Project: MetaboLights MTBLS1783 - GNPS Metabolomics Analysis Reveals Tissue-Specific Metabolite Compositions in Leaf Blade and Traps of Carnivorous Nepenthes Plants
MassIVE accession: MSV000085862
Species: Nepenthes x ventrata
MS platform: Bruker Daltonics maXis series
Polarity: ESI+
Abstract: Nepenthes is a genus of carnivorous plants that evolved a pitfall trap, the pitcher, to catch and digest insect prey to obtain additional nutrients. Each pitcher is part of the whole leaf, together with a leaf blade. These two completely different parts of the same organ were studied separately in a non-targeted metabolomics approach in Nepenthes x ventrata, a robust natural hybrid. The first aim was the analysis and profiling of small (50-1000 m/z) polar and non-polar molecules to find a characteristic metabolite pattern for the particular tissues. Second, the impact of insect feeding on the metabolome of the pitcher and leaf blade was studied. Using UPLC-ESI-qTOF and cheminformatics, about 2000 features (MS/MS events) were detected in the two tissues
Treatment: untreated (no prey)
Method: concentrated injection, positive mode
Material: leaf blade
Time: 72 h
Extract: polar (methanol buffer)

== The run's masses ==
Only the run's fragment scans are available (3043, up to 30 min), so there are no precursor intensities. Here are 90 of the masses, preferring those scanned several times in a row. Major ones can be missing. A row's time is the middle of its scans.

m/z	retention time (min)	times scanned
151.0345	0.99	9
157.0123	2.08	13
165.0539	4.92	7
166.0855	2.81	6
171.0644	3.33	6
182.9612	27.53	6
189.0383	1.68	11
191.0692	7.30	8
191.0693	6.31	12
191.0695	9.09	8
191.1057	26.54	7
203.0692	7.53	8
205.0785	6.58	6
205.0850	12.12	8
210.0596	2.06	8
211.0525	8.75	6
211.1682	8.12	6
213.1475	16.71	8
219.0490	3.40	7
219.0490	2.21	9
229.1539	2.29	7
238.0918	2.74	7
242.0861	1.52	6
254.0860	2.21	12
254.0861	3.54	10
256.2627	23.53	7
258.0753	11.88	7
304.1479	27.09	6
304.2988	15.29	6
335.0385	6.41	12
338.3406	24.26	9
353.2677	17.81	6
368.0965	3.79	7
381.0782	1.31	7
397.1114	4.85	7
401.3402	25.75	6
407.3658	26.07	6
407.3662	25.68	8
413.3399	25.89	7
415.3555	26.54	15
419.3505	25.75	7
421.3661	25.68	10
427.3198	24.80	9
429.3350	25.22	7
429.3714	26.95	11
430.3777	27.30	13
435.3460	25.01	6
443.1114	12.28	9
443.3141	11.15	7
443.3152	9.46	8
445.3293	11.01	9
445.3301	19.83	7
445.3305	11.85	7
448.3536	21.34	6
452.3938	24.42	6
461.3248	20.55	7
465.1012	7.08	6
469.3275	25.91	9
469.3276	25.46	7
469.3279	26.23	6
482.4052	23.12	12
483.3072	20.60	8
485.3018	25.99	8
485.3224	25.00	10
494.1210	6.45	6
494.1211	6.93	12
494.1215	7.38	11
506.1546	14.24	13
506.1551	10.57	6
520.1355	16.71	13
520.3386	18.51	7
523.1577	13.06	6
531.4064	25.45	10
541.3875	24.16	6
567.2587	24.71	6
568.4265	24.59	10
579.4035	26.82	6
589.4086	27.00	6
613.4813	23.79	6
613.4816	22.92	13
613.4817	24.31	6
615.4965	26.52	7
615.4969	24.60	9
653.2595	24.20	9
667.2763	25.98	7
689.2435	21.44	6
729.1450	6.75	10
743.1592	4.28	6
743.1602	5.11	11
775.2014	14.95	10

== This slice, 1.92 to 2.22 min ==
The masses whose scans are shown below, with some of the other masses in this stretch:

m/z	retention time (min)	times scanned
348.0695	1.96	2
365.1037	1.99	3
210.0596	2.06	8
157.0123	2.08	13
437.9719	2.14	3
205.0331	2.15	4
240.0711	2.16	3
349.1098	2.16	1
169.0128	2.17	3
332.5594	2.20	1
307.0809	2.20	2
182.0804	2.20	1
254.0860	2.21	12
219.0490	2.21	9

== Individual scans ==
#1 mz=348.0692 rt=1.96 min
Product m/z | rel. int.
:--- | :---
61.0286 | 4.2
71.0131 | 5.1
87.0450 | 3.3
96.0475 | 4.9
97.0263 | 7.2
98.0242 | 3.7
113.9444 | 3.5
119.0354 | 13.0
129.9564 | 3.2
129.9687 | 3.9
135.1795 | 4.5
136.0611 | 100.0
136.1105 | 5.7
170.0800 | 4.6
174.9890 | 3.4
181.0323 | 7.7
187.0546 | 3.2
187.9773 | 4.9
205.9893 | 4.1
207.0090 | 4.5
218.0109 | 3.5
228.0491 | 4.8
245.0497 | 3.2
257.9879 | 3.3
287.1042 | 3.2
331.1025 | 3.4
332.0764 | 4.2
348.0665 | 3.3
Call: Likely formula C10H14N5O7P ([M+H]+, ion C10H15N5O7P+).
Fragment ions: 61.0286: C2H5O2+; 71.0131: C3H3O2+; 136.0611: C5H6N5+; 348.0665: precursor
Chance of each structure for C10H14N5O7P [M+H]+: 0.15 2'-Adenylic acid, Nc1ncnc2c1ncn2C1OC(CO)C(O)C1OP(=O)(O)O; 0.10 3'-AMP, Nc1ncnc2c1ncn2C1OC(CO)C(OP(=O)(O)O)C1O; 0.05 adenosine 5'-monophosphate, Nc1ncnc2c1ncn2C1OC(COP(=O)(O)O)C(O)C1O; 0.05 7-(5-O-phosphono-ribofuranosyl)-7H-purin-2-amine, N=c1nc2ncn(C3OC(COP(=O)(O)O)C(O)C3O)c2c[nH]1; 0.04 Alpha-adenosine monophosphate, Nc1ncnc2ncn(C3OC(COP(=O)(O)O)C(O)C3O)c12; 0.61 other

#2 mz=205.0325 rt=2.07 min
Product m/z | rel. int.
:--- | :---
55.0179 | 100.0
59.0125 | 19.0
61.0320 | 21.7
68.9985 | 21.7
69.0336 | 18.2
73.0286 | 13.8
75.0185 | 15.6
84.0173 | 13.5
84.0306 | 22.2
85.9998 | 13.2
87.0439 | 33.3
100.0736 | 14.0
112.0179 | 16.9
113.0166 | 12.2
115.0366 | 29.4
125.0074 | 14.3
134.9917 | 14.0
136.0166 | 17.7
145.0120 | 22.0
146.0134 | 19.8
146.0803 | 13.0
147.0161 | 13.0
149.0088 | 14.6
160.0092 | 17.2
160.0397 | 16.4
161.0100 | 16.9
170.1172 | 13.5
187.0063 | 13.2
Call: The ion is C7H9O7+. A better scan would help confirm this.

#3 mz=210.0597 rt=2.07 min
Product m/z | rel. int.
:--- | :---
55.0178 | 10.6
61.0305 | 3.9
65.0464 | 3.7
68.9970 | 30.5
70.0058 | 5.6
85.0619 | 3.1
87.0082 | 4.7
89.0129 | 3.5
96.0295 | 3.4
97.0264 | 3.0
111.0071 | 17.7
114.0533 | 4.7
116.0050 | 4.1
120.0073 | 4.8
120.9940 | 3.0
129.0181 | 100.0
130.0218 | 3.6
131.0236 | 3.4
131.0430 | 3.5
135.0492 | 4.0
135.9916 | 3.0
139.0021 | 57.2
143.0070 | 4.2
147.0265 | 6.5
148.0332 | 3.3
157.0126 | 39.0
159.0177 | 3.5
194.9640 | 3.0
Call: [M+NH4]+ of C6H8O7, probably Citric acid, O=C(O)CC(O)(CC(=O)O)C(=O)O. Likely class: Carboxylic acids and derivatives.
Fragment ions: 55.0178: C3H3O+; 68.9970: C3HO2+; 87.0082: C3H3O3+; 111.0071: C5H3O3+; 129.0181: C5H5O4+; 157.0126: C6H5O5+ loss of 2 H2O + NH3
Chance of each structure for C6H8O7 [M+NH4]+: 0.80 Citric acid, O=C(O)CC(O)(CC(=O)O)C(=O)O; 0.20 other

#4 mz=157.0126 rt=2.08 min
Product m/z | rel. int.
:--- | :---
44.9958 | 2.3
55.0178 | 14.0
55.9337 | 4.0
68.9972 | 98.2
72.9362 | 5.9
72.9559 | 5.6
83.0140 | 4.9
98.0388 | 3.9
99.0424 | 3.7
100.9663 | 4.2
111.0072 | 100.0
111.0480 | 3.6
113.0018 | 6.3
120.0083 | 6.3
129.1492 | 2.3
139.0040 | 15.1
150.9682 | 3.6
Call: Comes out with scan 3, and the two masses fit one molecule, C6H8O7, as [M+NH4]+ there and [M+H-2H2O]+ here. So this ion is probably C6H5O5+.
Fragment ions: 55.0178: C3H3O+; 68.9972: C3HO2+ loss of C3H4O3; 111.0072: C5H3O3+ loss of CH2O2
Chance of each structure for C6H4O5 [M+H]+: 0.19 4-hydroxy-6-oxopyran-2-carboxylic acid, O=C(O)c1cc(O)cc(=O)o1; 0.08 2-hydroxy-6-oxopyran-4-carboxylic acid, O=C(O)c1cc(O)oc(=O)c1; 0.73 other

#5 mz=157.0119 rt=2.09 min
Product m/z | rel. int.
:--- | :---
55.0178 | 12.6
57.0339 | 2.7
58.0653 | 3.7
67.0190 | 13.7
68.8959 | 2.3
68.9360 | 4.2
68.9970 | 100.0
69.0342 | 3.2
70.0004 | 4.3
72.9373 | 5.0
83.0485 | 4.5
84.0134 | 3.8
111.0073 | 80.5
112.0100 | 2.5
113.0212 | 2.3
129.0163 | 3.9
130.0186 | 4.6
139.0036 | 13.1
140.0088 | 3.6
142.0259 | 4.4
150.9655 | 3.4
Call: Appears at about the same time as scan 3, and the two masses fit one molecule, C6H8O7, as [M+NH4]+ there and [M+H-2H2O]+ here. That would make the ion C6H5O5+.
Fragment ions: 55.0178: C3H3O+; 68.9970: C3HO2+ loss of C3H4O3; 111.0073: C5H3O3+ loss of CH2O2
Chance of each structure for C6H4O5 [M+H]+: 0.19 4-hydroxy-6-oxopyran-2-carboxylic acid, O=C(O)c1cc(O)cc(=O)o1; 0.08 2-hydroxy-6-oxopyran-4-carboxylic acid, O=C(O)c1cc(O)oc(=O)c1; 0.73 other

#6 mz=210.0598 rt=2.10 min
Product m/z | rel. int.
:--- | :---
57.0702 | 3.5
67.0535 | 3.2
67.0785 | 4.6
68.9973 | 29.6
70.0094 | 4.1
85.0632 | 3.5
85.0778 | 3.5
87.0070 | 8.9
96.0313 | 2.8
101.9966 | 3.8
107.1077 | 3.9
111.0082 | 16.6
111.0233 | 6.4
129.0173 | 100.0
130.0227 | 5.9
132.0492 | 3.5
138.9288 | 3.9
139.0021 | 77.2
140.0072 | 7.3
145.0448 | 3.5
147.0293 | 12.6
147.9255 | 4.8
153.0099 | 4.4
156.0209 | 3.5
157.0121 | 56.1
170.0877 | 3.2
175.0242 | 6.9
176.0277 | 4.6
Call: [M+NH4]+ of C6H8O7, probably Citric acid, O=C(O)CC(O)(CC(=O)O)C(=O)O. Likely class: Carboxylic acids and derivatives.
Fragment ions: 68.9973: C3HO2+; 87.0070: C3H3O3+; 129.0173: C5H5O4+; 157.0121: C6H5O5+ loss of 2 H2O + NH3
Chance of each structure for C6H8O7 [M+NH4]+: 0.81 Citric acid, O=C(O)CC(O)(CC(=O)O)C(=O)O; 0.19 other

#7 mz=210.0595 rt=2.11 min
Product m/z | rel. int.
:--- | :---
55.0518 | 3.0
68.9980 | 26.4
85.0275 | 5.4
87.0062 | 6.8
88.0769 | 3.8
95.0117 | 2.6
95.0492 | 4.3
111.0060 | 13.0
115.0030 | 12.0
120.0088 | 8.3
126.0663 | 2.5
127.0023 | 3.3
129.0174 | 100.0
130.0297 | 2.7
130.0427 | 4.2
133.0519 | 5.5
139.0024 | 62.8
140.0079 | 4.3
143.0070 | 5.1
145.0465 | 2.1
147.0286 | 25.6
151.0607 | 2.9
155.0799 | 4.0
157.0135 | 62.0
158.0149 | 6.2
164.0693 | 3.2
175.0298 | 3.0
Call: [M+NH4]+ of C6H8O7, probably Citric acid, O=C(O)CC(O)(CC(=O)O)C(=O)O. Likely class: Carboxylic acids and derivatives. A better scan would help confirm this.
Fragment ions: 85.0275: C4H5O2+; 115.0030: C4H3O4+; 129.0174: C5H5O4+; 147.0286: C5H7O5+ loss of CH5NO2; 157.0135: C6H5O5+ loss of 2 H2O + NH3
Chance of each structure for C6H8O7 [M+NH4]+: 0.86 Citric acid, O=C(O)CC(O)(CC(=O)O)C(=O)O; 0.14 other

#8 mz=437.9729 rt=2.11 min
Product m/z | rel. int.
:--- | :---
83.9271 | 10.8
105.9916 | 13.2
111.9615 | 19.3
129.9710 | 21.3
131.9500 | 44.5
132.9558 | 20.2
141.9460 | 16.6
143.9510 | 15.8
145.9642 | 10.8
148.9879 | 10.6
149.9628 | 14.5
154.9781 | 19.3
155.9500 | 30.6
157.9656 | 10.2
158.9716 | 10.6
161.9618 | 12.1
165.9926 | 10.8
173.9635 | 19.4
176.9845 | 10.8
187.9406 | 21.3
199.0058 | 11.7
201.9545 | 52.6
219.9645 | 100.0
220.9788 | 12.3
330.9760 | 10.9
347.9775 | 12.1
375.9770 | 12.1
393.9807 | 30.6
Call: Reads as inorganic or metal-containing ion.

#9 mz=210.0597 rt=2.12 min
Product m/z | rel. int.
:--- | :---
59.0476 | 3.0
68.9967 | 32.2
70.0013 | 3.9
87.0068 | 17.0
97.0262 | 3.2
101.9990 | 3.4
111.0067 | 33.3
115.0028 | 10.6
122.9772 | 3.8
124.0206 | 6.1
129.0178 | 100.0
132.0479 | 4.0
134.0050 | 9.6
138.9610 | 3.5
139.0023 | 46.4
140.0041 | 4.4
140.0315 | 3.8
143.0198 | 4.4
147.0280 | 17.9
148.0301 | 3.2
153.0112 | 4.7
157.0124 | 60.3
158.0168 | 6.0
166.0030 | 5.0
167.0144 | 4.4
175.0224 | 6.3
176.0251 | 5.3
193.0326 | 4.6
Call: [M+NH4]+ of C6H8O7, probably Citric acid, O=C(O)CC(O)(CC(=O)O)C(=O)O.
Fragment ions: 68.9967: C3HO2+; 87.0068: C3H3O3+; 111.0067: C5H3O3+; 115.0028: C4H3O4+; 129.0178: C5H5O4+; 147.0280: C5H7O5+ loss of CH5NO2; 157.0124: C6H5O5+ loss of 2 H2O + NH3; 175.0224: C6H7O6+ loss of H2O + NH3; 193.0326: C6H9O7+ loss of NH3
Chance of each structure for C6H8O7 [M+NH4]+: 0.81 Citric acid, O=C(O)CC(O)(CC(=O)O)C(=O)O; 0.19 other

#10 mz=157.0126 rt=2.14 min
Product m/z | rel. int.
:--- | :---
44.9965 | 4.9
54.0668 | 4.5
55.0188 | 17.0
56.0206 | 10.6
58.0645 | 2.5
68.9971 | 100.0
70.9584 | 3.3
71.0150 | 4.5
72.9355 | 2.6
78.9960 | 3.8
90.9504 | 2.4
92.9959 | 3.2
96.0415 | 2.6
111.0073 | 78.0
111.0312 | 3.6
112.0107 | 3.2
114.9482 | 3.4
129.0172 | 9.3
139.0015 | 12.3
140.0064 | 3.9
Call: Comes out with scan 3, and together they fit one molecule, C6H8O7, as [M+NH4]+ there and [M+H-2H2O]+ here. The ion is then C6H5O5+.
Fragment ions: 44.9965: CHO2+; 68.9971: C3HO2+ loss of C3H4O3; 111.0073: C5H3O3+ loss of CH2O2; 129.0172: C5H5O4+ loss of CO
Chance of each structure for C6H4O5 [M+H]+: 0.19 4-hydroxy-6-oxopyran-2-carboxylic acid, O=C(O)c1cc(O)cc(=O)o1; 0.08 2-hydroxy-6-oxopyran-4-carboxylic acid, O=C(O)c1cc(O)oc(=O)c1; 0.73 other

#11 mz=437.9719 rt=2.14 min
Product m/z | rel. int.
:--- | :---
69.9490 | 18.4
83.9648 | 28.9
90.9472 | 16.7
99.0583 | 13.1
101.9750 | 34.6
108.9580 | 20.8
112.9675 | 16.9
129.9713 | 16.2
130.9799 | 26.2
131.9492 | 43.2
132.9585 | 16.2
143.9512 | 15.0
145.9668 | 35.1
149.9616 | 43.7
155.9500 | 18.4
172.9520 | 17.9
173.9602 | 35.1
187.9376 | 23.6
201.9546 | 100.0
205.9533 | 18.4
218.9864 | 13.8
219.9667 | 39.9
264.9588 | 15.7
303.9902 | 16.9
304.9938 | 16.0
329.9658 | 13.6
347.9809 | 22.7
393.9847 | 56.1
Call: Reads as inorganic or metal-containing ion.

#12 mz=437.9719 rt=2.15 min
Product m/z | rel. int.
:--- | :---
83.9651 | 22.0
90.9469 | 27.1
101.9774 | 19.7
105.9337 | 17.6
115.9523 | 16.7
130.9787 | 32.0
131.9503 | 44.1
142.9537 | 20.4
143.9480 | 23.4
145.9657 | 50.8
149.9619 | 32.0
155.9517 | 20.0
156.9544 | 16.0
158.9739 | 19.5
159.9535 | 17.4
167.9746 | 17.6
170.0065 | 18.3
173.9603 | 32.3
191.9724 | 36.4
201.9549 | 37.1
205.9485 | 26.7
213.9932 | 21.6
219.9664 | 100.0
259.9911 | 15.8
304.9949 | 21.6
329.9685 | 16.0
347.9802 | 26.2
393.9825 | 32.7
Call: Reads as inorganic or metal-containing ion.

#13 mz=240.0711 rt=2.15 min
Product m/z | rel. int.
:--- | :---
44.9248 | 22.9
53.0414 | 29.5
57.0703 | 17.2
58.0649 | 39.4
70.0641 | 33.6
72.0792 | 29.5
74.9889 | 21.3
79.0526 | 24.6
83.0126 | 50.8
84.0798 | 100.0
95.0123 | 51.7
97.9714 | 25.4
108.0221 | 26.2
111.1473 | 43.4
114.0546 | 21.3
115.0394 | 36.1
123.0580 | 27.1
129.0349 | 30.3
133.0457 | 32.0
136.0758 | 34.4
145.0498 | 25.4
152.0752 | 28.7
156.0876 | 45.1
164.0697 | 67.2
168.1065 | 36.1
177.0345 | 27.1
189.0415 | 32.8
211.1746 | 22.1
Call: Low-mass fragments fit 57.0703 C4H9+.

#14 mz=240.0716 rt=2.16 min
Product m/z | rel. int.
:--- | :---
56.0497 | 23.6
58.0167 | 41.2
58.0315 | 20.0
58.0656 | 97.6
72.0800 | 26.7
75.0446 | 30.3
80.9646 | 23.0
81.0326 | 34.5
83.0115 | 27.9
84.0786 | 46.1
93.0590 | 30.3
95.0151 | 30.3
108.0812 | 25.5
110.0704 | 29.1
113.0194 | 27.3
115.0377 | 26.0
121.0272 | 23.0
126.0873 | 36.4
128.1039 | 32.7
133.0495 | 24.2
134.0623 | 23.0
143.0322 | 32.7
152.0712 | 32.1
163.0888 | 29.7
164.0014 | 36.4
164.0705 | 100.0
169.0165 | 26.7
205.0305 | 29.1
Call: Low-mass fragments fit 110.0704 C5H8N3+, 72.0800 C4H10N+. Commonly read as 110.0704 (histidine immonium), though other structures fit.

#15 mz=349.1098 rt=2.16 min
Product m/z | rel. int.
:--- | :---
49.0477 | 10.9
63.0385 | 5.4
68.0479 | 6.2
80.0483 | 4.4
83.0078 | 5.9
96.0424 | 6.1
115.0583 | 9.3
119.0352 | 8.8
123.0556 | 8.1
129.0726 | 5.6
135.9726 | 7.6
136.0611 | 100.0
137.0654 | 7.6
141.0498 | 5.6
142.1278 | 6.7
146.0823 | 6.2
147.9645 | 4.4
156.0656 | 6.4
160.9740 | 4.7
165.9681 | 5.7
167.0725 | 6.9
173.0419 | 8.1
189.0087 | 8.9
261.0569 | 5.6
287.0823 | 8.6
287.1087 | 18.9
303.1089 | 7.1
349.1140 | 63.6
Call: Low-mass fragments fit 136.0611 C5H6N5+. Commonly read as 136.0611 (protonated adenine), though other structures fit.

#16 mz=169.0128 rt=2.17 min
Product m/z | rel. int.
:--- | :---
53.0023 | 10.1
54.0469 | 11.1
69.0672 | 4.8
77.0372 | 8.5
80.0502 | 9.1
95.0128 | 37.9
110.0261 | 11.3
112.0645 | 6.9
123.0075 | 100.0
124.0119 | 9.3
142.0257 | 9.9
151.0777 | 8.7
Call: Likely formula C7H4O5 ([M+H]+, ion C7H5O5+).
Fragment ions: 53.0023: C3HO+; 95.0128: C5H3O2+ loss of C2H2O3
Chance of each structure for C7H4O5 [M+H]+: 0.06 3-(2,5-dioxofuran-3-yl)prop-2-enoic acid, O=C(O)C=CC1=CC(=O)OC1=O; 0.04 2-oxo-3-(5-oxofuran-2-ylidene)propanoic acid, O=C1C=CC(=CC(=O)C(=O)O)O1; 0.03 O=C(O)C1=CC(=O)C(O)=CC1=O (in silico); 0.87 other

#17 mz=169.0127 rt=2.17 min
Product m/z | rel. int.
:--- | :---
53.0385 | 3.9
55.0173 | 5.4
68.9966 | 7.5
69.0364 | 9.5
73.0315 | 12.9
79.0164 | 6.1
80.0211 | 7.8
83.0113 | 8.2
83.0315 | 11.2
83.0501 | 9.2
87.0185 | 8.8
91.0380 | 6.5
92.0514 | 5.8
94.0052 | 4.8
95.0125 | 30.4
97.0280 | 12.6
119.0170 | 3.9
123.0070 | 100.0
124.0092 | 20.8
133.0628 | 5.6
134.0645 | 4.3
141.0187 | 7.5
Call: Likely formula C7H4O5 ([M+H]+, ion C7H5O5+). A better scan would help confirm this.
Fragment ions: 55.0173: C3H3O+; 68.9966: C3HO2+; 95.0125: C5H3O2+ loss of C2H2O3; 97.0280: C5H5O2+ loss of C2O3
Chance of each structure for C7H4O5 [M+H]+: 0.12 3-(2,5-dioxofuran-3-yl)prop-2-enoic acid, O=C(O)C=CC1=CC(=O)OC1=O; 0.06 6-hydroxy-3,4-dioxocyclohexa-1,5-diene-1-carboxylic acid, O=C(O)C1=CC(=O)C(=O)C=C1O; 0.05 O=Cc1cc(C(=O)O)oc(=O)c1 (in silico); 0.04 6-formyl-4-oxopyran-2-carboxylic acid, O=Cc1cc(=O)cc(C(=O)O)o1; 0.73 other

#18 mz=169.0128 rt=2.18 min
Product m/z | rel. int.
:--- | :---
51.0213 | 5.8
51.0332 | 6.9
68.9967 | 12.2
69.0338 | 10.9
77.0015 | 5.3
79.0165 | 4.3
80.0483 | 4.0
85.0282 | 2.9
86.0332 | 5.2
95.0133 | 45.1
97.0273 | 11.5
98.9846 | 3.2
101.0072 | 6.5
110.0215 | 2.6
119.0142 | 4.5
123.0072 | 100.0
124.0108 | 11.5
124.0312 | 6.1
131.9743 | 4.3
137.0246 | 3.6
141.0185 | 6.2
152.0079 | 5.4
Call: Likely formula C7H4O5 ([M+H]+, ion C7H5O5+). A better scan would help confirm this.
Fragment ions: 68.9967: C3HO2+; 69.0338: C4H5O+ loss of C3O4; 95.0133: C5H3O2+ loss of C2H2O3; 97.0273: C5H5O2+ loss of C2O3; 141.0185: C6H5O4+ loss of CO
Chance of each structure for C7H4O5 [M+H]+: 0.17 3-(2,5-dioxofuran-3-yl)prop-2-enoic acid, O=C(O)C=CC1=CC(=O)OC1=O; 0.06 6-formyl-4-oxopyran-2-carboxylic acid, O=Cc1cc(=O)cc(C(=O)O)o1; 0.04 O=Cc1cc(C(=O)O)oc(=O)c1 (in silico); 0.03 O=Cc1ccc(C(=O)O)oc1=O (in silico); 0.70 other

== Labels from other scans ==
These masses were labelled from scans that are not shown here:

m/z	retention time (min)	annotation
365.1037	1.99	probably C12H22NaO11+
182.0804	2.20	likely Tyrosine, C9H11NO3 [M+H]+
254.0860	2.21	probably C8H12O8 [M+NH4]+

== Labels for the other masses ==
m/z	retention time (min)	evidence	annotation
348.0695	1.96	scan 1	probably C10H14N5O7P [M+H]+
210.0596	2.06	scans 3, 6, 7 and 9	likely Citric acid, C6H8O7 [M+NH4]+
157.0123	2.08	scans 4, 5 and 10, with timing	probably [M+H-2H2O]+ of the molecule that gives 210.0596 (likely Citric acid)
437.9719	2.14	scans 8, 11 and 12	probably an inorganic or metal-containing ion
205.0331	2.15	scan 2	probably C7H9O7+
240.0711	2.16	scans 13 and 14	unknown
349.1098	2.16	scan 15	unknown
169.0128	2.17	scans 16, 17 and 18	probably C7H4O5 [M+H]+
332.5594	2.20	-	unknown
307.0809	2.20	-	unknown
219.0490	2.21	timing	probably [M+H-H2O]+ of the molecule that gives 254.0860 (C8H12O8)

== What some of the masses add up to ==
- At 2.06 min, 2 masses probably come from one molecule, likely Citric acid (C6H8O7): 210.0596 [M+NH4]+ and 157.0123 [M+H-2H2O]+.
- At 2.21 min, 2 masses probably come from one molecule, C8H12O8: 254.0860 [M+NH4]+ and 219.0490 [M+H-H2O]+.